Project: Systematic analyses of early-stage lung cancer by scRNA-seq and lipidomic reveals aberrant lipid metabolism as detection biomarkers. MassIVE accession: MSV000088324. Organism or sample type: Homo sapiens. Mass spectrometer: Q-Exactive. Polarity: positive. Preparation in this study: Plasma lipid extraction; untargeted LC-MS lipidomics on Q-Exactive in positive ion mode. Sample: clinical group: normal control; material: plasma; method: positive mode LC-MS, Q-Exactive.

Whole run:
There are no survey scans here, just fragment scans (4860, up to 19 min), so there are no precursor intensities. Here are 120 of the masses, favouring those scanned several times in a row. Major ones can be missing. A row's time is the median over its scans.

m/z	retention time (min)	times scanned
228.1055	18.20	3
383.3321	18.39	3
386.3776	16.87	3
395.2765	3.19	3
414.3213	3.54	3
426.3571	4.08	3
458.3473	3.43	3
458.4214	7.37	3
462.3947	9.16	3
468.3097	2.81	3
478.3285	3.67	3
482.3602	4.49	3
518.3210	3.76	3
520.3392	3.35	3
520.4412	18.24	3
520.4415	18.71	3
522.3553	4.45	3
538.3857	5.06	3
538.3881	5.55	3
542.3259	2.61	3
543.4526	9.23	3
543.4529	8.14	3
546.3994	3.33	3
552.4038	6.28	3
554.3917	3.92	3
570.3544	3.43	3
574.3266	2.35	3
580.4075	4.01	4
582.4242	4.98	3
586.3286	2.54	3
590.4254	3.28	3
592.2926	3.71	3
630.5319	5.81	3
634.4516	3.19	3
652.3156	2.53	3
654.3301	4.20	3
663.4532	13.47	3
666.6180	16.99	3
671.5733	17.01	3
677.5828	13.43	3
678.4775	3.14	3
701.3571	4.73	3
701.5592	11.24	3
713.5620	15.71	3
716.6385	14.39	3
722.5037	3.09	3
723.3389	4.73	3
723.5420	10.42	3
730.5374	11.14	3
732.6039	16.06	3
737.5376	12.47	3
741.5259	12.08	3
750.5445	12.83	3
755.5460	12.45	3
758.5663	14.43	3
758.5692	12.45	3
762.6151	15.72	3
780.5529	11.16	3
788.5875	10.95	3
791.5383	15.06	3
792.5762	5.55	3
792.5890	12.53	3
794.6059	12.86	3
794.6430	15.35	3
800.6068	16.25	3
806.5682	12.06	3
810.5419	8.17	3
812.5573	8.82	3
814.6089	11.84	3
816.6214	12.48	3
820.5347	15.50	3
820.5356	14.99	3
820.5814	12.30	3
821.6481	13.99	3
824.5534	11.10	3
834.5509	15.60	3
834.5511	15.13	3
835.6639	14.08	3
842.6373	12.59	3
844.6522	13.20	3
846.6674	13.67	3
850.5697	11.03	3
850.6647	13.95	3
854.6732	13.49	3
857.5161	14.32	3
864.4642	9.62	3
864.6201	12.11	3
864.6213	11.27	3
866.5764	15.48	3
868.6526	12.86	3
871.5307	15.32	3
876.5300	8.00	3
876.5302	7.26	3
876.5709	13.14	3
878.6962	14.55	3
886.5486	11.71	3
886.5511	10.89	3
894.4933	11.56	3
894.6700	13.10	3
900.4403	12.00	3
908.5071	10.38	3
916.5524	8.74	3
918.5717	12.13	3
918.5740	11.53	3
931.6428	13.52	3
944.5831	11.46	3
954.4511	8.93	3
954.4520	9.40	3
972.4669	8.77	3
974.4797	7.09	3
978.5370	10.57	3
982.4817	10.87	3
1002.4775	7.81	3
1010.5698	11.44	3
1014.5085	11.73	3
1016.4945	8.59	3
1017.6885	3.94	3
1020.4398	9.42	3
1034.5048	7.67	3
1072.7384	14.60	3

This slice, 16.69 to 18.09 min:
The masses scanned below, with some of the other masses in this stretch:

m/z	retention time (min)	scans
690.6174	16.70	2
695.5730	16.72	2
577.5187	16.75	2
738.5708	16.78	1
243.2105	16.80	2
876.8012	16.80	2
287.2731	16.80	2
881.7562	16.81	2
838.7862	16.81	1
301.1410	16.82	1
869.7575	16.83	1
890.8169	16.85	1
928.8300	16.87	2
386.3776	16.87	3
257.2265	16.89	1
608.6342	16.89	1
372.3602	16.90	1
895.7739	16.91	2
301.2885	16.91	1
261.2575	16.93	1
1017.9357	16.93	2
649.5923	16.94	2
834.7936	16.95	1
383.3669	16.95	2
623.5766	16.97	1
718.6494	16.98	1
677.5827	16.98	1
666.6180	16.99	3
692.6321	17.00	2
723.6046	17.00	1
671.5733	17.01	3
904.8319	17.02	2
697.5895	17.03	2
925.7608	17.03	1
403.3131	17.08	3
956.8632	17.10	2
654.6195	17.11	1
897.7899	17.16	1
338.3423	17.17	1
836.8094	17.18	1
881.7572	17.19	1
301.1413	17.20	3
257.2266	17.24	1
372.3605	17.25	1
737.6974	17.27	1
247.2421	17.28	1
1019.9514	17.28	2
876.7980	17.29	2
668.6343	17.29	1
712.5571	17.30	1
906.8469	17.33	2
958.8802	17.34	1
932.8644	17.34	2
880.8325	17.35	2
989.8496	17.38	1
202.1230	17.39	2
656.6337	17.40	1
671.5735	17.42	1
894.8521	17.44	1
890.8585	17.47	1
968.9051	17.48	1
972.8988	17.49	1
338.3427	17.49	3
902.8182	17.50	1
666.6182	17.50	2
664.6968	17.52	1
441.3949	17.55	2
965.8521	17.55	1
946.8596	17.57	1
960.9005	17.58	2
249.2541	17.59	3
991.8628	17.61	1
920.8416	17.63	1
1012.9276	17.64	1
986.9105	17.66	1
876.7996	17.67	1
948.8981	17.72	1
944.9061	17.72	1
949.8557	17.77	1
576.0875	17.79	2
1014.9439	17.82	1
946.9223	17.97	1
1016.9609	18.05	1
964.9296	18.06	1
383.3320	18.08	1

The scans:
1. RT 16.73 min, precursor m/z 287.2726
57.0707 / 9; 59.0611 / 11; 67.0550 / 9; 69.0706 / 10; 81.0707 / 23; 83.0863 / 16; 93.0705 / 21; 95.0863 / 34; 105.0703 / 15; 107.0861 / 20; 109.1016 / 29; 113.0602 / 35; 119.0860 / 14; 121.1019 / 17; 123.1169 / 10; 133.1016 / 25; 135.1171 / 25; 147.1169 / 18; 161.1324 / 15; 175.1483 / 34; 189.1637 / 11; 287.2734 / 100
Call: Composition C21H35+; not identified further.
Fragment ions: 57.0707 = C4H9+; 67.0550 = C5H7+; 69.0706 = C5H9+; 81.0707 = C6H9+; 83.0863 = C6H11+; 93.0705 = C7H9+; 95.0863 = C7H11+; 105.0703 = C8H9+; 107.0861 = C8H11+; 109.1016 = C8H13+; 119.0860 = C9H11+; 121.1019 = C9H13+; 123.1169 = C9H15+; 133.1016 = C10H13+; 135.1171 = C10H15+; 147.1169 = C11H15+; 161.1324 = C12H17+; 175.1483 = C13H19+; 189.1637 = C14H21+ (C7H14 lost); 287.2734 = C21H35+ precursor

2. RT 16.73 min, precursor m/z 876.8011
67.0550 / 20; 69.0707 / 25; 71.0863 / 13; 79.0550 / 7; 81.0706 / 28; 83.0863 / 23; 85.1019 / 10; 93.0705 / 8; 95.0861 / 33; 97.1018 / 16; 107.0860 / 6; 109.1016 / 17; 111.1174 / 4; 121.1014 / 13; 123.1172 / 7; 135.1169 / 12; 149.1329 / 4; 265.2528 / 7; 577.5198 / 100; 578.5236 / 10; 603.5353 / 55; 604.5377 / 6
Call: Lipid: TG 52:2 (C55H102O6, [M+NH4]+). Sum composition; the individual chains are not resolved.
Fragment ions: 67.0550 = C5H7+; 69.0707 = C5H9+; 71.0863 = C5H11+; 79.0550 = C6H7+; 81.0706 = C6H9+; 83.0863 = C6H11+; 85.1019 = C6H13+; 93.0705 = C7H9+; 95.0861 = C7H11+; 97.1018 = C7H13+; 107.0860 = C8H11+; 109.1016 = C8H13+; 111.1174 = C8H15+; 121.1014 = C9H13+; 123.1172 = C9H15+; 135.1169 = C10H15+; 149.1329 = C11H17+; 265.2528 = C18H33O+; 577.5198 = C37H69O4+; 603.5353 = C39H71O4+

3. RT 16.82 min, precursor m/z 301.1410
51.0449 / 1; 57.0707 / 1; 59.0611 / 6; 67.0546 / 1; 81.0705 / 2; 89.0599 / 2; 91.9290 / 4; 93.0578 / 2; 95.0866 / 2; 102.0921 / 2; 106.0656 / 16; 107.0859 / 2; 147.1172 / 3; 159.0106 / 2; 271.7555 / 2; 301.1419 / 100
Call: Ion formula probably C16H22NaO4+. This scan alone may not settle the call.

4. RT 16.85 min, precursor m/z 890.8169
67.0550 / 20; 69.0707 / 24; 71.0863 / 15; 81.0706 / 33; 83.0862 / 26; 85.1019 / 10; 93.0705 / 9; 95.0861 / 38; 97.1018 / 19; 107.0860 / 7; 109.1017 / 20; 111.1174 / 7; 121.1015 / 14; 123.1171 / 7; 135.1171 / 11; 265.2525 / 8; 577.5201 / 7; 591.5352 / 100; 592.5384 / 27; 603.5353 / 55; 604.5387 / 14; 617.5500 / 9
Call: Level 3: TG 53:2 | C56H104O6 | [M+NH4]+. Only the total of carbons and double bonds is known.
Fragment ions: 67.0550 = C5H7+; 69.0707 = C5H9+; 71.0863 = C5H11+; 81.0706 = C6H9+; 83.0862 = C6H11+; 85.1019 = C6H13+; 93.0705 = C7H9+; 95.0861 = C7H11+; 97.1018 = C7H13+; 107.0860 = C8H11+; 109.1017 = C8H13+; 111.1174 = C8H15+; 121.1015 = C9H13+; 123.1171 = C9H15+; 135.1171 = C10H15+; 265.2525 = C18H33O+; 577.5201 = C37H69O4+; 591.5352 = C38H71O4+; 603.5353 = C39H71O4+; 617.5500 = C40H73O4+

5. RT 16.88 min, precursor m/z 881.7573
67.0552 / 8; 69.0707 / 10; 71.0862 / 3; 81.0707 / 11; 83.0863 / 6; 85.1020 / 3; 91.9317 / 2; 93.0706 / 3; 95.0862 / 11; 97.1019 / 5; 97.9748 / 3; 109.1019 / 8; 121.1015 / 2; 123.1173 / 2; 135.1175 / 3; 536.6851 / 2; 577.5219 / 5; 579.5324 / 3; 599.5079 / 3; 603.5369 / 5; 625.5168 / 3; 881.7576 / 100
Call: Comes out with scan 2, and the two masses fit one molecule, C55H102O6, as [M+NH4]+ there and [M+Na]+ here. So this ion is probably C55H102NaO6+.
Fragment ions: 67.0552 = C5H7+; 69.0707 = C5H9+; 71.0862 = C5H11+; 81.0707 = C6H9+; 83.0863 = C6H11+; 85.1020 = C6H13+; 93.0706 = C7H9+; 95.0862 = C7H11+; 97.1019 = C7H13+; 109.1019 = C8H13+; 121.1015 = C9H13+; 123.1173 = C9H15+; 135.1175 = C10H15+; 625.5168 = C39H70NaO4+; 881.7576 = C55H102NaO6+ precursor

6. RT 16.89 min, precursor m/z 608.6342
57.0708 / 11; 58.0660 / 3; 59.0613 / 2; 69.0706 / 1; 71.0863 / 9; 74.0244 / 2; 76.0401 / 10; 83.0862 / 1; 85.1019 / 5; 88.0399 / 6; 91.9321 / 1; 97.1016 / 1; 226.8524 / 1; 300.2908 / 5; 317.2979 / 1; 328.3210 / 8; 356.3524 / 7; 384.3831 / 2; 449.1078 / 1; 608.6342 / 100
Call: Composition C40H82NO2+; not identified further.
Fragment ions: 57.0708 = C4H9+; 58.0660 = C3H8N+; 69.0706 = C5H9+; 71.0863 = C5H11+; 74.0244 = C2H4NO2+; 76.0401 = C2H6NO2+; 83.0862 = C6H11+; 85.1019 = C6H13+; 88.0399 = C3H6NO2+; 97.1016 = C7H13+; 300.2908 = C18H38NO2+; 328.3210 = C20H42NO2+; 356.3524 = C22H46NO2+; 384.3831 = C24H50NO2+; 608.6342 = C40H82NO2+ precursor

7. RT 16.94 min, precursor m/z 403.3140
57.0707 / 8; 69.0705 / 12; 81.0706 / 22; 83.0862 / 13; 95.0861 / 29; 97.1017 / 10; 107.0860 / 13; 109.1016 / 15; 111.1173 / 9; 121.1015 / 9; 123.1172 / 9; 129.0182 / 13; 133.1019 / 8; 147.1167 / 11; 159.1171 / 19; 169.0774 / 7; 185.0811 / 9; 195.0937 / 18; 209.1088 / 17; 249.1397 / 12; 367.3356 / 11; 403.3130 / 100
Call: Small ions: 133.1019 C10H13+, 111.1173 C8H15+, 109.1016 C8H13+, 107.0860 C8H11+, 97.1017 C7H13+, 95.0861 C7H11+, 83.0862 C6H11+, 81.0706 C6H9+, 69.0705 C5H9+, 57.0707 C4H9+. Formula candidates: C21H43N2O5+, score 0.11.

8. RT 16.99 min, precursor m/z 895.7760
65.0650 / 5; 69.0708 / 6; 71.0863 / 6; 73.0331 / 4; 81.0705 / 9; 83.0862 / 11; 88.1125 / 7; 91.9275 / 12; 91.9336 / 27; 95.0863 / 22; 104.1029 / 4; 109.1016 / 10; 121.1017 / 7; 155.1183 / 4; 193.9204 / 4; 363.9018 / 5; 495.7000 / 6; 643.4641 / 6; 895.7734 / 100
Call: Comes out with scan 4, and together they fit one molecule, C56H104O6, as [M+NH4]+ there and [M+Na]+ here. So this ion is probably C56H104NaO6+.

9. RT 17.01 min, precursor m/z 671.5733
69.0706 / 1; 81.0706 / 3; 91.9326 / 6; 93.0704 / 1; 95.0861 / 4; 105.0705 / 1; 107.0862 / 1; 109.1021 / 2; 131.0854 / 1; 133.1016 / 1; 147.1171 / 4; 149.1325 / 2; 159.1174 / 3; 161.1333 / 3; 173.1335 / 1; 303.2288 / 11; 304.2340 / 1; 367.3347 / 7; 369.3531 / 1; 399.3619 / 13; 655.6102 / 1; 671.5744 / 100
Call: C45H76NaO2+; most likely C45H76O2 as [M+Na]+. No structure assigned. Class: Steroids and steroid derivatives.
Fragment ions: 69.0706 = C5H9+; 81.0706 = C6H9+; 93.0704 = C7H9+; 95.0861 = C7H11+; 105.0705 = C8H9+; 107.0862 = C8H11+; 109.1021 = C8H13+; 131.0854 = C10H11+; 133.1016 = C10H13+; 147.1171 = C11H15+; 149.1325 = C11H17+; 159.1174 = C12H15+; 161.1333 = C12H17+; 173.1335 = C13H17+; 303.2288 = C18H32NaO2+; 671.5744 = C45H76NaO2+ precursor

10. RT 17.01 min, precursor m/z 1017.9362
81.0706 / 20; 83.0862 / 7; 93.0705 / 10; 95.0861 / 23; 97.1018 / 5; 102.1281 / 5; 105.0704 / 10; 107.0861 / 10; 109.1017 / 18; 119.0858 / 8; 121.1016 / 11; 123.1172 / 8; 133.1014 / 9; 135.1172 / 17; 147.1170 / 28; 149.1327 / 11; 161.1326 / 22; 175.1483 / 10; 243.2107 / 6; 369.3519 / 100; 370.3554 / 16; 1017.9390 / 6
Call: Small ions: 121.1016 C9H13+, 109.1017 C8H13+, 107.0861 C8H11+, 105.0704 C8H9+, 102.1281 C6H16N+, 97.1018 C7H13+, 95.0861 C7H11+, 93.0705 C7H9+, 83.0862 C6H11+, 81.0706 C6H9+.

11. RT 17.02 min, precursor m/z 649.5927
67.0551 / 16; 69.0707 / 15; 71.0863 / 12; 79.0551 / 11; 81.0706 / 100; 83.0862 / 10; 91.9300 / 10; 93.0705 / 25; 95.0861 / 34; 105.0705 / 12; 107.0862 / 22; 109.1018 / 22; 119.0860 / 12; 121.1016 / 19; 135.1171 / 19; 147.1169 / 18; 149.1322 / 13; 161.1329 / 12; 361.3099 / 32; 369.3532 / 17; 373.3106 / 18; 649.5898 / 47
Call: Appears at about the same time as scan 9, and together they fit one molecule, C45H76O2, as [M+Na]+ there and [M+H]+ here. A weak lead: CE 18:2, C45H76O2, [M+H]+.
Fragment ions: 67.0551 = C5H7+; 69.0707 = C5H9+; 71.0863 = C5H11+; 79.0551 = C6H7+; 81.0706 = C6H9+; 83.0862 = C6H11+; 93.0705 = C7H9+; 95.0861 = C7H11+; 105.0705 = C8H9+; 107.0862 = C8H11+; 109.1018 = C8H13+; 119.0860 = C9H11+; 121.1016 = C9H13+; 135.1171 = C10H15+; 147.1169 = C11H15+; 149.1322 = C11H17+; 161.1329 = C12H17+; 361.3099 = C24H41O2+; 369.3532 = C27H45+; 373.3106 = C25H41O2+; 649.5898 = C45H77O2+ precursor

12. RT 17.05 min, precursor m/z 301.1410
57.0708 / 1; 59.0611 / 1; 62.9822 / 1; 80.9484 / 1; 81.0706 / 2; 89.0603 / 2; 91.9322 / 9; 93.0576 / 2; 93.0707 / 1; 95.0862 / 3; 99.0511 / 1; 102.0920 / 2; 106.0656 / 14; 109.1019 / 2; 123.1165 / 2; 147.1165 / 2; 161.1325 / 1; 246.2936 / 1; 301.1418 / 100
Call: Ion formula probably C16H22NaO4+. This scan alone may not settle the call.

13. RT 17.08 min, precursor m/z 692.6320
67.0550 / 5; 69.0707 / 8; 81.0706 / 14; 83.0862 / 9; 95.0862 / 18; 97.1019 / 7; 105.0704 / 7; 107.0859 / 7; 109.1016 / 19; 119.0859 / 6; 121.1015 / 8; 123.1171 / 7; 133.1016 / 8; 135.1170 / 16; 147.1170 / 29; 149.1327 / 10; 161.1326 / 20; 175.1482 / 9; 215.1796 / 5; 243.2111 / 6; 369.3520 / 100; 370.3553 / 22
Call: CE 20:3, C47H78O2, [M+NH4]+; cholesteryl ester by its class-specific fragments.
Fragment ions: 67.0550 = C5H7+; 69.0707 = C5H9+; 81.0706 = C6H9+; 83.0862 = C6H11+; 95.0862 = C7H11+; 97.1019 = C7H13+; 105.0704 = C8H9+; 107.0859 = C8H11+; 109.1016 = C8H13+; 119.0859 = C9H11+; 121.1015 = C9H13+; 123.1171 = C9H15+; 133.1016 = C10H13+; 135.1170 = C10H15+; 147.1170 = C11H15+; 149.1327 = C11H17+; 161.1326 = C12H17+; 175.1482 = C13H19+; 215.1796 = C16H23+; 243.2111 = C18H27+; 369.3520 = C27H45+

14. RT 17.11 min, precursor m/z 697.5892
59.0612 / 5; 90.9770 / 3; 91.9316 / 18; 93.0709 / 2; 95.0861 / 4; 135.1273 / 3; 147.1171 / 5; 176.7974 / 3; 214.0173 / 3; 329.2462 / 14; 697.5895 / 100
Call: Appears at about the same time as scan 13, and the two masses fit one molecule, C47H78O2, as [M+NH4]+ there and [M+Na]+ here. The ion is then C47H78NaO2+.

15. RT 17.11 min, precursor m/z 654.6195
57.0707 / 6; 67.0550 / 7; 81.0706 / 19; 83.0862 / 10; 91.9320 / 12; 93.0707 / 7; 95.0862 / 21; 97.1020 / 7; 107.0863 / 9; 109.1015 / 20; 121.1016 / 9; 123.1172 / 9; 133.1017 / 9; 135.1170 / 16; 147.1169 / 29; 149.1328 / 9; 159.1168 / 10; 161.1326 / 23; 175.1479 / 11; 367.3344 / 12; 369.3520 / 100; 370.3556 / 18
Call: cholesteryl ester; CE 17:1; C44H76O2; [M+NH4]+. Double-bond position and branching are not determined.
Fragment ions: 57.0707 = C4H9+; 67.0550 = C5H7+; 81.0706 = C6H9+; 83.0862 = C6H11+; 93.0707 = C7H9+; 95.0862 = C7H11+; 97.1020 = C7H13+; 107.0863 = C8H11+; 109.1015 = C8H13+; 121.1016 = C9H13+; 123.1172 = C9H15+; 133.1017 = C10H13+; 135.1170 = C10H15+; 147.1169 = C11H15+; 149.1328 = C11H17+; 159.1168 = C12H15+; 161.1326 = C12H17+; 175.1479 = C13H19+; 367.3344 = C27H43+; 369.3520 = C27H45+

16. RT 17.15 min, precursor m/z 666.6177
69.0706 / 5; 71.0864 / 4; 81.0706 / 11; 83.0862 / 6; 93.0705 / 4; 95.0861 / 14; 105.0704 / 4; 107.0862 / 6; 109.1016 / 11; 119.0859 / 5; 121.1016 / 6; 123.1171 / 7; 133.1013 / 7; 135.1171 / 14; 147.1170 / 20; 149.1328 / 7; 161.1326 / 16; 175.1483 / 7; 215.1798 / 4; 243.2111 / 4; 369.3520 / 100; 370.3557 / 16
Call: Appears at about the same time as scan 11, and together they fit one molecule, C45H76O2, as [M+H]+ there and [M+NH4]+ here. Level 3: CE 18:2 | C45H76O2 | [M+NH4]+.
Fragment ions: 69.0706 = C5H9+; 81.0706 = C6H9+; 83.0862 = C6H11+; 93.0705 = C7H9+; 95.0861 = C7H11+; 105.0704 = C8H9+; 107.0862 = C8H11+; 109.1016 = C8H13+; 119.0859 = C9H11+; 121.1016 = C9H13+; 123.1171 = C9H15+; 133.1013 = C10H13+; 135.1171 = C10H15+; 147.1170 = C11H15+; 149.1328 = C11H17+; 161.1326 = C12H17+; 175.1483 = C13H19+; 243.2111 = C18H27+; 369.3520 = C27H45+

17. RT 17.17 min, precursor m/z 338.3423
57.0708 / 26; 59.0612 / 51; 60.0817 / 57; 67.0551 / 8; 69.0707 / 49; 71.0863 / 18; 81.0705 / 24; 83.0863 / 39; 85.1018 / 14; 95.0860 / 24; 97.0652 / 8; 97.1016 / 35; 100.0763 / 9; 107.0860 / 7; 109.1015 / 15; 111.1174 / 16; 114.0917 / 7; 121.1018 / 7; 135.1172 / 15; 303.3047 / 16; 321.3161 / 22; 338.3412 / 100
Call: C22H44NO+; most likely C22H43NO as [M+H]+. No structure assigned.
Fragment ions: 57.0708 = C4H9+; 60.0817 = C3H10N+; 67.0551 = C5H7+; 69.0707 = C5H9+; 71.0863 = C5H11+; 81.0705 = C6H9+; 83.0863 = C6H11+; 85.1018 = C6H13+; 95.0860 = C7H11+; 97.0652 = C6H9O+; 97.1016 = C7H13+; 100.0763 = C5H10NO+; 107.0860 = C8H11+; 109.1015 = C8H13+; 111.1174 = C8H15+; 114.0917 = C6H12NO+; 121.1018 = C9H13+; 135.1172 = C10H15+; 303.3047 = C22H39+ (H2O + NH3 lost); 321.3161 = C22H41O+ (NH3 lost); 338.3412 = C22H44NO+ precursor

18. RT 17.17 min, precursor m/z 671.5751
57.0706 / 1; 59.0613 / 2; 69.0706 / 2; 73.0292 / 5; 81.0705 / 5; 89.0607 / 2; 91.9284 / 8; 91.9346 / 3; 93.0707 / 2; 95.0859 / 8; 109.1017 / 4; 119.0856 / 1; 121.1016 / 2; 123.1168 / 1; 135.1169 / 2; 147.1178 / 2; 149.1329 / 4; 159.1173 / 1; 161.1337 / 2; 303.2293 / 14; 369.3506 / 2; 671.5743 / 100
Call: Comes out with scan 16, and together they fit one molecule, C45H76O2, as [M+NH4]+ there and [M+Na]+ here. A weak lead: CE 18:2, C45H76O2, [M+Na]+.
Fragment ions: 57.0706 = C4H9+; 69.0706 = C5H9+; 73.0292 = C3H5O2+; 81.0705 = C6H9+; 93.0707 = C7H9+; 95.0859 = C7H11+; 109.1017 = C8H13+; 119.0856 = C9H11+; 121.1016 = C9H13+; 123.1168 = C9H15+; 135.1169 = C10H15+; 147.1178 = C11H15+; 149.1329 = C11H17+; 159.1173 = C12H15+; 161.1337 = C12H17+; 303.2293 = C18H32NaO2+; 671.5743 = C45H76NaO2+ precursor

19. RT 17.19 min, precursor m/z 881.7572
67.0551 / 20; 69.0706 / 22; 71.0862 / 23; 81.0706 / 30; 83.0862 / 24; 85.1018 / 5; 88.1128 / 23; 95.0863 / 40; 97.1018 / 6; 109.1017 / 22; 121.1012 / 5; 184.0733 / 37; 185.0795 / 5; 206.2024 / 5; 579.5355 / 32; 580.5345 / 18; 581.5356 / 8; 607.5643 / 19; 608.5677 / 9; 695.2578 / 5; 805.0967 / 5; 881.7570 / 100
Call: Small ions: 109.1017 C8H13+, 97.1018 C7H13+, 95.0863 C7H11+, 88.1128 C5H14N+, 85.1018 C6H13+, 83.0862 C6H11+, 81.0706 C6H9+, 71.0862 C5H11+, 69.0706 C5H9+, 67.0551 C5H7+.

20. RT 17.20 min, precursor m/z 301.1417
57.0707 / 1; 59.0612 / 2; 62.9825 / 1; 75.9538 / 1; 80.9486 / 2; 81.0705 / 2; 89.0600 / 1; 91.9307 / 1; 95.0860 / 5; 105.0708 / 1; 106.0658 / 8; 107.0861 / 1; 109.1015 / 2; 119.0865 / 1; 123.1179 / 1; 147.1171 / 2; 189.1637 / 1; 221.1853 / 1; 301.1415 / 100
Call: Ion formula probably C16H22NaO4+.
Fragment ions: 57.0707 = C4H9+; 81.0705 = C6H9+; 95.0860 = C7H11+; 105.0708 = C8H9+; 107.0861 = C8H11+; 109.1015 = C8H13+; 119.0865 = C9H11+; 123.1179 = C9H15+; 147.1171 = C11H15+; 301.1415 = C16H22NaO4+ precursor

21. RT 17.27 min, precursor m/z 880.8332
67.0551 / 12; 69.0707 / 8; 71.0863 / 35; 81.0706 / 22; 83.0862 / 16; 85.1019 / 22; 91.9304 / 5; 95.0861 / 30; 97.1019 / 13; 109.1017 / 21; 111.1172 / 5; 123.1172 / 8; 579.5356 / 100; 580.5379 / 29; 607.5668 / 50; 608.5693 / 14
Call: Composition C55H110NO6+; not identified further. Class: Glycerolipids.
Fragment ions: 67.0551 = C5H7+; 69.0707 = C5H9+; 71.0863 = C5H11+; 81.0706 = C6H9+; 83.0862 = C6H11+; 85.1019 = C6H13+; 95.0861 = C7H11+; 97.1019 = C7H13+; 109.1017 = C8H13+; 111.1172 = C8H15+; 123.1172 = C9H15+; 579.5356 = C37H71O4+; 607.5668 = C39H75O4+

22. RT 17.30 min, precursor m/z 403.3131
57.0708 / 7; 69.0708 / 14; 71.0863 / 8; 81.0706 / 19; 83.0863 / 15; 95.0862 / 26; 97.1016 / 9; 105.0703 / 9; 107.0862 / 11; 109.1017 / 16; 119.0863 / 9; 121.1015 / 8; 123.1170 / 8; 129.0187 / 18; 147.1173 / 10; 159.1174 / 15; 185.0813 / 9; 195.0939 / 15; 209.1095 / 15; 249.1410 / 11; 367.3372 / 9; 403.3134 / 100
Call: Losses from the precursor: HCl to 367.3372. Small ions: 159.1174 C12H15+, 119.0863 C9H11+, 109.1017 C8H13+, 107.0862 C8H11+, 105.0703 C8H9+, 97.1016 C7H13+, 95.0862 C7H11+, 83.0863 C6H11+, 81.0706 C6H9+, 71.0863 C5H11+, 69.0708 C5H9+, 57.0708 C4H9+.

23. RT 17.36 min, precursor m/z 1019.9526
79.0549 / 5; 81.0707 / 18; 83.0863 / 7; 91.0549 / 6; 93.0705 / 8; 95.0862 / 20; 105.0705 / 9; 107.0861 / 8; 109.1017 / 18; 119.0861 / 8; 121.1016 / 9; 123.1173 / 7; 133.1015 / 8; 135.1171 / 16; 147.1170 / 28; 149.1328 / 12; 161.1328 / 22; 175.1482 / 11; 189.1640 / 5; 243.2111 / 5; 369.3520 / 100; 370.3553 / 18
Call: Tentatively CC(C)CCCC(C)C1CCC2C3CC=C4CC(CCCCCCCCC=CCCCCCCCC(=O)OC5CCC6(C)C(=CCC7C6CCC6(C)C(C(C)CCCC(C)C)CCC76)C5)CCC4(C)C3CCC12C or a related isomer (C72H122O2, [M+H]+). This scan alone may not settle the call.
Fragment ions: 79.0549 = C6H7+; 81.0707 = C6H9+; 83.0863 = C6H11+; 91.0549 = C7H7+; 93.0705 = C7H9+; 95.0862 = C7H11+; 105.0705 = C8H9+; 107.0861 = C8H11+; 109.1017 = C8H13+; 119.0861 = C9H11+; 121.1016 = C9H13+; 123.1173 = C9H15+; 133.1015 = C10H13+; 135.1171 = C10H15+; 147.1170 = C11H15+; 149.1328 = C11H17+; 161.1328 = C12H17+; 175.1482 = C13H19+; 189.1640 = C14H21+; 243.2111 = C18H27+; 369.3520 = C27H45+

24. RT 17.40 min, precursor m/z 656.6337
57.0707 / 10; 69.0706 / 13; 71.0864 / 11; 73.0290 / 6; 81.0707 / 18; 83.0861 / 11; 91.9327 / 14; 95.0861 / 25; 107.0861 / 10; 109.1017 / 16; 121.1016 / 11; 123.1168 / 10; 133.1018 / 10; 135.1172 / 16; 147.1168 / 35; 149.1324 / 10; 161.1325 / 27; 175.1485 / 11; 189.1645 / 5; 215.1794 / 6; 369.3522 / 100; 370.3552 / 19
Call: [M+NH4]+ of CE 17:0, C44H78O2 (rule-based lipid annotation). The spectrum gives chain length, not branching or attachment site.
Fragment ions: 57.0707 = C4H9+; 69.0706 = C5H9+; 71.0864 = C5H11+; 73.0290 = C3H5O2+; 81.0707 = C6H9+; 83.0861 = C6H11+; 95.0861 = C7H11+; 107.0861 = C8H11+; 109.1017 = C8H13+; 121.1016 = C9H13+; 123.1168 = C9H15+; 133.1018 = C10H13+; 135.1172 = C10H15+; 147.1168 = C11H15+; 149.1324 = C11H17+; 161.1325 = C12H17+; 175.1485 = C13H19+; 189.1645 = C14H21+; 215.1794 = C16H23+; 369.3522 = C27H45+

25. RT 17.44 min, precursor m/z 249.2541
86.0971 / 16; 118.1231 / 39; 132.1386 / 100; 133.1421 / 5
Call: Small ions: 132.1386 C7H18NO+, 118.1231 C6H16NO+.

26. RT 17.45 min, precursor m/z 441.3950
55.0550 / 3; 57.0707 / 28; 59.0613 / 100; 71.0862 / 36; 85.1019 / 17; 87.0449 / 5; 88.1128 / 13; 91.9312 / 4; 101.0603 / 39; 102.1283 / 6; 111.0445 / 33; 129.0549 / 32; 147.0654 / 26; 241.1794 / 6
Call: C27H53O4+; most likely C27H52O4 as [M+H]+. No structure assigned. Class: Fatty Acyls.
Structure candidates for C27H52O4 [M+H]+, most likely first: CCCCCCCCCCCCCOC(=O)CCCCC(=O)OCCCCCCCC (in silico) (0.14); not listed (0.86)
Fragment ions: 57.0707 = C4H9+; 71.0862 = C5H11+; 85.1019 = C6H13+; 87.0449 = C4H7O2+; 101.0603 = C5H9O2+; 111.0445 = C6H7O2+; 129.0549 = C6H9O3+; 147.0654 = C6H11O4+; 241.1794 = C14H25O3+

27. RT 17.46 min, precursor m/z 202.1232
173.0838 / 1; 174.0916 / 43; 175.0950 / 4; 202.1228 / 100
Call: [M+H]+ of C13H15NO; best candidate, uncertain: 6-ethoxy-2,4-dimethylquinoline, CCOc1ccc2nc(C)cc(C)c2c1.
Structure candidates for C13H15NO [M+H]+, most likely first: 6-ethoxy-2,4-dimethylquinoline, CCOc1ccc2nc(C)cc(C)c2c1 (0.67); not listed (0.33)
Fragment ions: 174.0916 = C11H12NO+ (C2H4 lost); 202.1228 = C13H16NO+ precursor

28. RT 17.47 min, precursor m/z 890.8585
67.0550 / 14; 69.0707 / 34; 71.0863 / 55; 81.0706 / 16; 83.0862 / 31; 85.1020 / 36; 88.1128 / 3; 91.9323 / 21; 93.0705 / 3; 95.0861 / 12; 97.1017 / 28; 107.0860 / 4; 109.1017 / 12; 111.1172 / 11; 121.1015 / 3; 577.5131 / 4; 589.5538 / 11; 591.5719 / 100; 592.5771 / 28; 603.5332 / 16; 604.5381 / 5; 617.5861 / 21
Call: Ion formula probably C57H112NO5+.
Fragment ions: 67.0550 = C5H7+; 69.0707 = C5H9+; 71.0863 = C5H11+; 81.0706 = C6H9+; 83.0862 = C6H11+; 85.1020 = C6H13+; 95.0861 = C7H11+; 97.1017 = C7H13+; 107.0860 = C8H11+; 109.1017 = C8H13+; 111.1172 = C8H15+; 589.5538 = C39H73O3+; 591.5719 = C39H75O3+; 617.5861 = C41H77O3+

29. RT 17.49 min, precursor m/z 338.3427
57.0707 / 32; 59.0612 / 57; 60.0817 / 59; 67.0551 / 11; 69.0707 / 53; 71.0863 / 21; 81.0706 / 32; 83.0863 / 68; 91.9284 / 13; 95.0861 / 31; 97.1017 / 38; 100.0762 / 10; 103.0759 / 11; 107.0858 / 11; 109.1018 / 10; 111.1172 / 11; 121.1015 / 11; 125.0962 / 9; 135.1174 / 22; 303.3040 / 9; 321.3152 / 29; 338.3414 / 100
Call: C22H44NO+; most likely C22H43NO as [M+H]+. No structure assigned.
Fragment ions: 57.0707 = C4H9+; 60.0817 = C3H10N+; 67.0551 = C5H7+; 69.0707 = C5H9+; 71.0863 = C5H11+; 81.0706 = C6H9+; 83.0863 = C6H11+; 95.0861 = C7H11+; 97.1017 = C7H13+; 100.0762 = C5H10NO+; 107.0858 = C8H11+; 109.1018 = C8H13+; 111.1172 = C8H15+; 121.1015 = C9H13+; 125.0962 = C8H13O+; 135.1174 = C10H15+; 303.3040 = C22H39+ (H2O + NH3 lost); 321.3152 = C22H41O+ (NH3 lost); 338.3414 = C22H44NO+ precursor

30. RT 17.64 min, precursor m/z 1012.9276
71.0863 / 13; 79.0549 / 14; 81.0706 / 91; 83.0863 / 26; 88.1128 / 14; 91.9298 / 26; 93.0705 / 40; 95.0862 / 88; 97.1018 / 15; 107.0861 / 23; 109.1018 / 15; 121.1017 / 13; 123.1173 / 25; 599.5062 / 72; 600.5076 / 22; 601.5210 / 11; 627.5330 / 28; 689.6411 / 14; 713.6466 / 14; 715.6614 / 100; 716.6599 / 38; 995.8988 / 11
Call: Composition C65H122NO6+; not identified further. Class: Glycerolipids.
Fragment ions: 71.0863 = C5H11+; 79.0549 = C6H7+; 81.0706 = C6H9+; 83.0863 = C6H11+; 93.0705 = C7H9+; 95.0862 = C7H11+; 97.1018 = C7H13+; 107.0861 = C8H11+; 109.1018 = C8H13+; 121.1017 = C9H13+; 123.1173 = C9H15+; 599.5062 = C39H67O4+; 601.5210 = C39H69O4+; 627.5330 = C41H71O4+; 689.6411 = C45H85O4+; 713.6466 = C47H85O4+; 715.6614 = C47H87O4+; 716.6599 = C46H86NO4+; 995.8988 = C65H119O6+ (NH3 lost)

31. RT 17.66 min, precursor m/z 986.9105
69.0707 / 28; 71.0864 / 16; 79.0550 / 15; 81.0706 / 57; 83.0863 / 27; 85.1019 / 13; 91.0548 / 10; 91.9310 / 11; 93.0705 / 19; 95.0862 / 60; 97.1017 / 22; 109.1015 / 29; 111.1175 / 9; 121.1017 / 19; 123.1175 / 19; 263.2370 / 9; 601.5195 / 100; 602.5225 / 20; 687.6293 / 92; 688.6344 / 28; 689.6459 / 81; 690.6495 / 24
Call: Level 3: TG 60:3 | C63H116O6 | [M+NH4]+. Only the total of carbons and double bonds is known.
Fragment ions: 69.0707 = C5H9+; 71.0864 = C5H11+; 79.0550 = C6H7+; 81.0706 = C6H9+; 83.0863 = C6H11+; 85.1019 = C6H13+; 91.0548 = C7H7+; 93.0705 = C7H9+; 95.0862 = C7H11+; 97.1017 = C7H13+; 109.1015 = C8H13+; 111.1175 = C8H15+; 121.1017 = C9H13+; 123.1175 = C9H15+; 263.2370 = C18H31O+; 601.5195 = C39H69O4+; 687.6293 = C45H83O4+; 689.6459 = C45H85O4+

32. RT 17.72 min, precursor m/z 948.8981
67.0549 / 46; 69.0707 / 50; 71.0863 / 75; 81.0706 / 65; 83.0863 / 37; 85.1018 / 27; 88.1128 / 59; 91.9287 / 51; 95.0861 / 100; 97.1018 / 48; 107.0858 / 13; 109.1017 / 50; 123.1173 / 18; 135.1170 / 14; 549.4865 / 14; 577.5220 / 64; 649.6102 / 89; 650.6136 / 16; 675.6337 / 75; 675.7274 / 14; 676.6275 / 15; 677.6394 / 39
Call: Composition C60H118NO6+; not identified further. Class: Glycerolipids.
Fragment ions: 67.0549 = C5H7+; 69.0707 = C5H9+; 71.0863 = C5H11+; 81.0706 = C6H9+; 83.0863 = C6H11+; 85.1018 = C6H13+; 95.0861 = C7H11+; 97.1018 = C7H13+; 107.0858 = C8H11+; 109.1017 = C8H13+; 123.1173 = C9H15+; 135.1170 = C10H15+; 549.4865 = C35H65O4+; 577.5220 = C37H69O4+; 649.6102 = C42H81O4+; 675.6337 = C44H83O4+; 676.6275 = C43H82NO4+

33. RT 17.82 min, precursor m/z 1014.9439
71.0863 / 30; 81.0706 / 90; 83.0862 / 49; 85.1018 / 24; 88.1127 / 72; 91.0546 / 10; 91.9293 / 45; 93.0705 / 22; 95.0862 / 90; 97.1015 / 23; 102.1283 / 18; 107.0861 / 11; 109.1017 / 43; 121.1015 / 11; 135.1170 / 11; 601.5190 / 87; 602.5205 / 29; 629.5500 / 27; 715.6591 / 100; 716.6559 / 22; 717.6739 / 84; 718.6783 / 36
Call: Composition C65H124NO6+; not identified further. Class: Glycerolipids.
Fragment ions: 71.0863 = C5H11+; 81.0706 = C6H9+; 83.0862 = C6H11+; 85.1018 = C6H13+; 91.0546 = C7H7+; 93.0705 = C7H9+; 95.0862 = C7H11+; 97.1015 = C7H13+; 107.0861 = C8H11+; 109.1017 = C8H13+; 121.1015 = C9H13+; 135.1170 = C10H15+; 601.5190 = C39H69O4+; 629.5500 = C41H73O4+; 715.6591 = C47H87O4+; 716.6559 = C46H86NO4+; 717.6739 = C47H89O4+

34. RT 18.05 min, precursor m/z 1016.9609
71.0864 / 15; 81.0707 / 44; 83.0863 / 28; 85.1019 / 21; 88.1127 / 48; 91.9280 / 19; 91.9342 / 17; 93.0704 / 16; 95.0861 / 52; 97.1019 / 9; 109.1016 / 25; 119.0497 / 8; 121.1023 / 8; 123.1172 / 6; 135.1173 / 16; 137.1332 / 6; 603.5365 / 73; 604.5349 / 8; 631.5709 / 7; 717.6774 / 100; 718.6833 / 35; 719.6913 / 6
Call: Composition C65H126NO6+; not identified further. Class: Glycerolipids.
Fragment ions: 71.0864 = C5H11+; 81.0707 = C6H9+; 83.0863 = C6H11+; 85.1019 = C6H13+; 93.0704 = C7H9+; 95.0861 = C7H11+; 97.1019 = C7H13+; 109.1016 = C8H13+; 119.0497 = C8H7O+; 121.1023 = C9H13+; 123.1172 = C9H15+; 135.1173 = C10H15+; 137.1332 = C10H17+; 603.5365 = C39H71O4+; 604.5349 = C38H70NO4+; 631.5709 = C41H75O4+; 717.6774 = C47H89O4+; 719.6913 = C47H91O4+

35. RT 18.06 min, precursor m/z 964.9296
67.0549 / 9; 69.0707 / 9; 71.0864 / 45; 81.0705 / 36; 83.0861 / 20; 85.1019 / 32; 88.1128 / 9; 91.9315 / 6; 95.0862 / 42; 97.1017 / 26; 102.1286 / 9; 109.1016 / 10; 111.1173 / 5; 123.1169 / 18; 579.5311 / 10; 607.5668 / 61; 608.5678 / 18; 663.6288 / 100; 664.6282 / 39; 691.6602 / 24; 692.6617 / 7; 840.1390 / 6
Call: Composition C61H122NO6+; not identified further. Class: Glycerolipids.
Fragment ions: 67.0549 = C5H7+; 69.0707 = C5H9+; 71.0864 = C5H11+; 81.0705 = C6H9+; 83.0861 = C6H11+; 85.1019 = C6H13+; 95.0862 = C7H11+; 97.1017 = C7H13+; 109.1016 = C8H13+; 111.1173 = C8H15+; 123.1169 = C9H15+; 607.5668 = C39H75O4+; 663.6288 = C43H83O4+; 664.6282 = C42H82NO4+; 691.6602 = C45H87O4+

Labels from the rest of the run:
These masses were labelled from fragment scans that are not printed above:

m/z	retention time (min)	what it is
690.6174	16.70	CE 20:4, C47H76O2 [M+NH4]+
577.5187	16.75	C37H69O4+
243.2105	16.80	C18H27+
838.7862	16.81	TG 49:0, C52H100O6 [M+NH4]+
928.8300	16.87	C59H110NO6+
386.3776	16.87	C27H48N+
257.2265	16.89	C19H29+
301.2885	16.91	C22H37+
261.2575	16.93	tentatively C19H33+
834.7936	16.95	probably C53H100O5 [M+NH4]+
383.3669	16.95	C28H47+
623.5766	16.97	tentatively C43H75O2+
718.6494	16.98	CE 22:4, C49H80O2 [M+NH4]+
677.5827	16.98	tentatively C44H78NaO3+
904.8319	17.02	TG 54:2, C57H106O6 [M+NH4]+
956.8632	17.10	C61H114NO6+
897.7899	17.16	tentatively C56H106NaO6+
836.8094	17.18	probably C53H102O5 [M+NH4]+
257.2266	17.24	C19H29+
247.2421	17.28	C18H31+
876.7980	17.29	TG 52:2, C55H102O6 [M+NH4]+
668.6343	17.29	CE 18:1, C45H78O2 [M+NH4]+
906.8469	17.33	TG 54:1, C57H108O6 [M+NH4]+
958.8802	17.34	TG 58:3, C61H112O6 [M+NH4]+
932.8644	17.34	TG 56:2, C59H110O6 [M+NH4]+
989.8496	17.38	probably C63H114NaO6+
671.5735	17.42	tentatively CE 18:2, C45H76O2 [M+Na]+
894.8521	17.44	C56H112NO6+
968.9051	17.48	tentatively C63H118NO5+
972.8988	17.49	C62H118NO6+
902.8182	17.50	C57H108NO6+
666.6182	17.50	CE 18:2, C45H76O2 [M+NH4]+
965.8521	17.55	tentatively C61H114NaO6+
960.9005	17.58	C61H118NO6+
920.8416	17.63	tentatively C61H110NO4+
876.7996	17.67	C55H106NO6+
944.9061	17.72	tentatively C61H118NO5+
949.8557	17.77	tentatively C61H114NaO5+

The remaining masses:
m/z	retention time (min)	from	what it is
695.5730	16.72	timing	probably [M+Na]+ of the molecule that gives 690.6174 (CE 20:4)
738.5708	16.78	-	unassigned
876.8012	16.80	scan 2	TG 52:2, C55H102O6 [M+NH4]+
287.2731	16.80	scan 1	C21H35+
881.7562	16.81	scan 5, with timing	probably [M+Na]+ of the molecule that gives 876.8012 (TG 52:2)
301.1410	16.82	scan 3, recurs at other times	tentatively C16H22NaO4+ (perhaps background, or a peak's tail)
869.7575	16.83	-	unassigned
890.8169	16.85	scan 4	TG 53:2, C56H104O6 [M+NH4]+
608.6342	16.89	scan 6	C40H82NO2+
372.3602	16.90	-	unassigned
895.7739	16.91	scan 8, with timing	probably [M+Na]+ of the molecule that gives 890.8169 (TG 53:2)
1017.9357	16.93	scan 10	unassigned
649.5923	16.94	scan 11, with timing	probably [M+H]+ of the molecule that gives 666.6180 (CE 18:2)
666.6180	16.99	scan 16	CE 18:2, C45H76O2 [M+NH4]+
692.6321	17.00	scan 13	CE 20:3, C47H78O2 [M+NH4]+
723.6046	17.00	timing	probably [M+Na]+ of the molecule that gives 718.6494 (CE 22:4)
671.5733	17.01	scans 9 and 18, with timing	probably [M+Na]+ of the molecule that gives 666.6180 (CE 18:2)
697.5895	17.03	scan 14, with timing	probably [M+Na]+ of the molecule that gives 692.6321 (CE 20:3)
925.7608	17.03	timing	probably [M+K]+ of the molecule that gives 904.8319 (TG 54:2)
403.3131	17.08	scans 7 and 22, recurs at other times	unassigned (perhaps background, or a peak's tail)
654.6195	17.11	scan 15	CE 17:1, C44H76O2 [M+NH4]+
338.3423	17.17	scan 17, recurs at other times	probably C22H43NO [M+H]+ (perhaps background, or a peak's tail)
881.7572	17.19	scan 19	unassigned
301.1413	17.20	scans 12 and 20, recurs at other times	tentatively C16H22NaO4+ (perhaps background, or a peak's tail)
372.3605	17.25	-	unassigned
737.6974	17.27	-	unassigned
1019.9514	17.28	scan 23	tentatively CC(C)CCCC(C)C1CCC2C3CC=C4CC(CCCCCCCCC=CCCCCCCCC(=O)OC5CCC6(C)C(=CCC7C6CCC6(C)C(C(C)CCCC(C)C)CCC76)C5)CCC4(C)C3CCC12C or an isomer, C72H122O2 [M+H]+
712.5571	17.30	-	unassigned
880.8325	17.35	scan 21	C55H110NO6+
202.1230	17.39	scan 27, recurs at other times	tentatively 6-ethoxy-2,4-dimethylquinoline, C13H15NO [M+H]+ (perhaps background, or a peak's tail)
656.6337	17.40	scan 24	CE 17:0, C44H78O2 [M+NH4]+
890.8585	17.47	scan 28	tentatively C57H112NO5+
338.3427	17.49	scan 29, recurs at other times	probably C22H43NO [M+H]+ (perhaps background, or a peak's tail)
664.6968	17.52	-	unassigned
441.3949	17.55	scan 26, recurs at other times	probably C27H52O4 [M+H]+ (perhaps background, or a peak's tail)
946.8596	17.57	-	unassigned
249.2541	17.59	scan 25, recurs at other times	unassigned (perhaps background, or a peak's tail)
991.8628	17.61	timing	probably [M+Na]+ of the molecule that gives 986.9105 (TG 60:3)
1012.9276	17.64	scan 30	C65H122NO6+
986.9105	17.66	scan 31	TG 60:3, C63H116O6 [M+NH4]+
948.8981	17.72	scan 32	C60H118NO6+
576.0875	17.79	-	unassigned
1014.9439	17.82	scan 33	C65H124NO6+
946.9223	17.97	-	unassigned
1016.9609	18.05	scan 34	C65H126NO6+
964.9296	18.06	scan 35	C61H122NO6+
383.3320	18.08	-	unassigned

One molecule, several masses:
- At 16.70 min, 2 masses probably come from one molecule, CE 20:4 (C47H76O2): 690.6174 [M+NH4]+ and 695.5730 [M+Na]+.
- At 16.80 min, 2 masses probably come from one molecule, TG 52:2 (C55H102O6): 876.8012 [M+NH4]+ and 881.7562 [M+Na]+.
- At 16.85 min, 2 masses probably come from one molecule, TG 53:2 (C56H104O6): 890.8169 [M+NH4]+ and 895.7739 [M+Na]+.
- At 16.98 min, 2 masses probably come from one molecule, CE 22:4 (C49H80O2): 718.6494 [M+NH4]+ and 723.6046 [M+Na]+.
- At 16.99 min, 3 masses probably come from one molecule, CE 18:2 (C45H76O2): 666.6180 [M+NH4]+, 649.5923 [M+H]+ and 671.5733 [M+Na]+.
- At 17.00 min, 2 masses probably come from one molecule, CE 20:3 (C47H78O2): 692.6321 [M+NH4]+ and 697.5895 [M+Na]+.
- At 17.02 min, 2 masses probably come from one molecule, TG 54:2 (C57H106O6): 904.8319 [M+NH4]+ and 925.7608 [M+K]+.
- At 17.66 min, 2 masses probably come from one molecule, TG 60:3 (C63H116O6): 986.9105 [M+NH4]+ and 991.8628 [M+Na]+.